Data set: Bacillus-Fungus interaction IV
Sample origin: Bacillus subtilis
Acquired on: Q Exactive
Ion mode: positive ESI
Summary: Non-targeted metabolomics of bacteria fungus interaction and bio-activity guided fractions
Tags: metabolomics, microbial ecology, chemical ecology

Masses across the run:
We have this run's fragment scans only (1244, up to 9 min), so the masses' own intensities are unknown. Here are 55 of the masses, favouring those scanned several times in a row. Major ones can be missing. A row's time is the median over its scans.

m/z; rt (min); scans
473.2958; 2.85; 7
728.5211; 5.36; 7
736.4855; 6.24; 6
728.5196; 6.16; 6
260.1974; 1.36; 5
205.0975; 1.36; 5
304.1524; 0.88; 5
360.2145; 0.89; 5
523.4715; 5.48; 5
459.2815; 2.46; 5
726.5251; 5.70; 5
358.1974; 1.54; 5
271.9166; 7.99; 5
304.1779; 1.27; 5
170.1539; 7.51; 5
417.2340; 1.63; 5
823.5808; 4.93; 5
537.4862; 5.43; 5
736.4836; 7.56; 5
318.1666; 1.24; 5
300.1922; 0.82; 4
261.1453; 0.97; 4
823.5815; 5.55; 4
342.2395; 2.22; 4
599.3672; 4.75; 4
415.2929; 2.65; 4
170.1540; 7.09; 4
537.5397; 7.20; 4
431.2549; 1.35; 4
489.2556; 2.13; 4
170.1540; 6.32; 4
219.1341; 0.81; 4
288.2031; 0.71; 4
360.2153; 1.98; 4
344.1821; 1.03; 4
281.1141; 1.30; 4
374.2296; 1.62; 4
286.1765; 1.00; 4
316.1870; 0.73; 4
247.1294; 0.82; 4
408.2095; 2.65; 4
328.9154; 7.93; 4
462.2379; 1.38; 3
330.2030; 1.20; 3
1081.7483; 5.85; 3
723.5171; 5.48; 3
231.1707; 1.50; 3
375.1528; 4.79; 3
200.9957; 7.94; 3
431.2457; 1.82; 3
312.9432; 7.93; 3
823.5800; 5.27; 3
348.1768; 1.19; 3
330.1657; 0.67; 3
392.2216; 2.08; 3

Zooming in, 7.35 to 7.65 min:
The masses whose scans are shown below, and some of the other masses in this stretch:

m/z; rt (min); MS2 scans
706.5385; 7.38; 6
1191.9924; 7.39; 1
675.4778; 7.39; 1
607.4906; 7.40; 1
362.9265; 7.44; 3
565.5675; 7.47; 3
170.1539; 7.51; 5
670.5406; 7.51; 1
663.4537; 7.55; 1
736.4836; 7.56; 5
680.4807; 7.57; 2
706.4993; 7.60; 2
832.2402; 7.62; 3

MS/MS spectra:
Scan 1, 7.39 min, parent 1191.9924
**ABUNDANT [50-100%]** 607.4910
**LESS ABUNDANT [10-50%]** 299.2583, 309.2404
Composition C70H136NaO12+; not identified further. Another ion of the same compound would help confirm this. Much of the strong signal is not assigned to this ion.

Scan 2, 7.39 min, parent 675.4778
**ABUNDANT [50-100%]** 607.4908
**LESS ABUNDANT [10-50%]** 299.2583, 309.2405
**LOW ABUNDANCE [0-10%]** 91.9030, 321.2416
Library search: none. Tentative formulas, best first: C38H68NaO8+, score 0.23.

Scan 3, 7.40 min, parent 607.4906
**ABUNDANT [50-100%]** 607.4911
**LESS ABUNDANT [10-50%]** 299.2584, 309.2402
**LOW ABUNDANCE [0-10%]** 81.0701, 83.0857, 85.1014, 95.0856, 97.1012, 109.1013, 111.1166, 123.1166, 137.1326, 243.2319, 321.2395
Likely formula C35H68O6 ([M+Na]+, ion C35H68NaO6+). Confidence 0.85.
Peaks:
- 607.4911 precursor
- 321.2395 C18H34NaO3+
- 309.2402 C17H34NaO3+
- 299.2584 C18H35O3+
- 243.2319 C15H31O2+
- 123.1166 C9H15+
- 111.1166 C8H15+
- 109.1013 C8H13+
- 97.1012 C7H13+
- 95.0856 C7H11+
- 85.1014 C6H13+
- 83.0857 C6H11+
- 81.0701 C6H9+

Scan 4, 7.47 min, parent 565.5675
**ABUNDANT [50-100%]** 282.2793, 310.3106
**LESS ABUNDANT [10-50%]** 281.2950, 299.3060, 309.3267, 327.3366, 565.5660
Tentatively N-[2-(hexadecanoylamino)ethyl]octadecanamide, CCCCCCCCCCCCCCCCCC(=O)NCCNC(=O)CCCCCCCCCCCCCCC or a related isomer (C36H72N2O2, [M+H]+). Confidence 0.64. Likely class: Fatty Acyls.
Peaks:
- 565.5660 precursor
- 327.3366 C20H43N2O+
- 310.3106 C20H40NO+
- 309.3267 C20H41N2+
- 299.3060 C18H39N2O+
- 282.2793 C18H36NO+
- 281.2950 C18H37N2+

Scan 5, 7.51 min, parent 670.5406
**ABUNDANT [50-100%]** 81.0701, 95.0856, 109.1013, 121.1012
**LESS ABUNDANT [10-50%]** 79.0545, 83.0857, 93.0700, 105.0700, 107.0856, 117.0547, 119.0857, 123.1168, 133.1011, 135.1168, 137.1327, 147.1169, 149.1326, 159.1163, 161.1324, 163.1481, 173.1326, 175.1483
Likely CC(=O)OCC(COCC=C(C)CCC=C(C)CCC=C(C)CCC=C(C)CCC=C(C)CCC=C(C)CCC=C(C)C)OC(C)=O (C42H68O5, [M+NH4]+). Confidence 0.76. Likely class: Prenol lipids.
Peaks:
- 175.1483 C13H19+
- 173.1326 C13H17+
- 163.1481 C12H19+
- 161.1324 C12H17+
- 159.1163 C12H15+
- 149.1326 C11H17+
- 147.1169 C11H15+
- 137.1327 C10H17+
- 135.1168 C10H15+
- 133.1011 C10H13+
- 123.1168 C9H15+
- 121.1012 C9H13+
- 119.0857 C9H11+
- 117.0547 C5H9O3+
- 109.1013 C8H13+
- 107.0856 C8H11+
- 105.0700 C8H9+
- 95.0856 C7H11+
- 93.0700 C7H9+
- 83.0857 C6H11+
- 81.0701 C6H9+
- 79.0545 C6H7+
Chance of each structure for C42H68O5 [M+NH4]+:
- CC(=O)OCC(COCC=C(C)CCC=C(C)CCC=C(C)CCC=C(C)CCC=C(C)CCC=C(C)CCC=C(C)C)OC(C)=O: 0.76
- none of these: 0.24

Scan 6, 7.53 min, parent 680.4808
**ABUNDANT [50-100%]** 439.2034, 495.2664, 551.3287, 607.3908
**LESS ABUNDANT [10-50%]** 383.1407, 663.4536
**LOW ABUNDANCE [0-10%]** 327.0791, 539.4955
Likely Tris(2,4-di-tert-butylphenyl)phosphate, CC(C)(C)c1ccc(OP(=O)(Oc2ccc(C(C)(C)C)cc2C(C)(C)C)Oc2ccc(C(C)(C)C)cc2C(C)(C)C)c(C(C)(C)C)c1 (C42H63O4P, [M+NH4]+). Confidence 0.84. Likely class: Organic phosphoric acids and derivatives.
Peaks:
- 663.4536 C42H64O4P+ (NH3 lost)
- 607.3908 C38H56O4P+ (C4H11N lost)
- 551.3287 C34H48O4P+
- 495.2664 C30H40O4P+
- 439.2034 C26H32O4P+
- 383.1407 C22H24O4P+
Chance of each structure for C42H63O4P [M+NH4]+:
- Tris(2,4-di-tert-butylphenyl)phosphate, CC(C)(C)c1ccc(OP(=O)(Oc2ccc(C(C)(C)C)cc2C(C)(C)C)Oc2ccc(C(C)(C)C)cc2C(C)(C)C)c(C(C)(C)C)c1: 0.84
- none of these: 0.16

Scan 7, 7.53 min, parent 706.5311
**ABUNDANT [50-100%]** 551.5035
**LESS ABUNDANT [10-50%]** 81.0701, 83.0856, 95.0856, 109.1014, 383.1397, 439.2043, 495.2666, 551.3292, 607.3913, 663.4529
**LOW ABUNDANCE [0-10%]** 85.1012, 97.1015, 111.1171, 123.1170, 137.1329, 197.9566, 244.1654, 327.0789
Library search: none. Formula: undetermined. Fragments with one fitting formula: 123.1170 C9H15+, 109.1014 C8H13+, 97.1015 C7H13+, 95.0856 C7H11+, 83.0856 C6H11+, 81.0701 C6H9+.

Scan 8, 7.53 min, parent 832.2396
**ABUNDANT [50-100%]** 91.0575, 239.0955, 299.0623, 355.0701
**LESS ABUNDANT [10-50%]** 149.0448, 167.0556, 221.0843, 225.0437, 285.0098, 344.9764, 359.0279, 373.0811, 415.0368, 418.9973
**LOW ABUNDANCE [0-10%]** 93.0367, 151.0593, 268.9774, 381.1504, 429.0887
Reads as siloxane background ion. Confidence 0.95.

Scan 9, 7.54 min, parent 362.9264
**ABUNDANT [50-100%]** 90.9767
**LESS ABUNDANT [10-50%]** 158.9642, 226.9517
Reads as salt cluster ion. Confidence 0.94.

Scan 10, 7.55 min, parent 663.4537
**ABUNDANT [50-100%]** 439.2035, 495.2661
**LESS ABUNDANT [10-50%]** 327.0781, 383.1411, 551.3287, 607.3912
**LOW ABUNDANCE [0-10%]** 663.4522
Appears at about the same time as scan 6, and together they fit one molecule, C42H63O4P, as [M+NH4]+ there and [M+H]+ here. [M+H]+, C42H63O4P, CC(C)(C)c1ccc(OP(=O)(Oc2ccc(C(C)(C)C)cc2C(C)(C)C)Oc2ccc(C(C)(C)C)cc2C(C)(C)C)c(C(C)(C)C)c1, Tris(2,4-di-tert-butylphenyl)phosphate [level 2]. (Organic phosphoric acids and derivatives).
Peaks:
- 663.4522 precursor
- 607.3912 C38H56O4P+ (C4H8 lost)
- 551.3287 C34H48O4P+
- 495.2661 C30H40O4P+
- 439.2035 C26H32O4P+
- 383.1411 C22H24O4P+

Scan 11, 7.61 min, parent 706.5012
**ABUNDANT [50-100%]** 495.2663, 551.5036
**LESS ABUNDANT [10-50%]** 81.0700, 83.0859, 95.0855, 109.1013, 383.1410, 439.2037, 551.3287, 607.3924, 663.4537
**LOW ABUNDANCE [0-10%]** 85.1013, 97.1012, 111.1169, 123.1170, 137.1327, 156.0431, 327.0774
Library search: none. Formula: undetermined. Fragments with one fitting formula: 123.1170 C9H15+, 109.1013 C8H13+, 97.1012 C7H13+, 95.0855 C7H11+, 85.1013 C6H13+, 83.0859 C6H11+, 81.0700 C6H9+.

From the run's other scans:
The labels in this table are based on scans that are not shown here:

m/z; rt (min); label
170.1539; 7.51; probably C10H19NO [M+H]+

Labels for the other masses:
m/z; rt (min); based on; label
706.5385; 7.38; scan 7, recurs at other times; unknown (perhaps background, or a peak's tail)
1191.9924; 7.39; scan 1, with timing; probably [2M+Na]+ of the molecule that gives 607.4906 (C35H68O6)
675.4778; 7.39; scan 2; unknown
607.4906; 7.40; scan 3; probably C35H68O6 [M+Na]+
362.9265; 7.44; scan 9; probably a salt cluster ion
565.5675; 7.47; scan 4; tentatively N-[2-(hexadecanoylamino)ethyl]octadecanamide or an isomer, C36H72N2O2 [M+H]+, usually a lab contaminant
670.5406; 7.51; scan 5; likely CC(=O)OCC(COCC=C(C)CCC=C(C)CCC=C(C)CCC=C(C)CCC=C(C)CCC=C(C)CCC=C(C)C)OC(C)=O, C42H68O5 [M+NH4]+
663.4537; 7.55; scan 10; putatively Tris(2,4-di-tert-butylphenyl)phosphate, C42H63O4P [M+H]+, usually a lab contaminant
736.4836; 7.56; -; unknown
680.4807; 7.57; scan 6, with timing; probably [M+NH4]+ of the molecule that gives 663.4537 (putatively Tris(2,4-di-tert-butylphenyl)phosphate), usually a lab contaminant
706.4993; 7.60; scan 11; unknown
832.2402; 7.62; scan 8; probably a siloxane background ion

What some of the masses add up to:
- At 7.40 min, 2 masses probably come from one molecule, C35H68O6: 607.4906 [M+Na]+ and 1191.9924 [2M+Na]+.
- At 7.55 min, 2 masses probably come from one molecule, putatively Tris(2,4-di-tert-butylphenyl)phosphate (C42H63O4P), usually a lab contaminant: 663.4537 [M+H]+ and 680.4807 [M+NH4]+.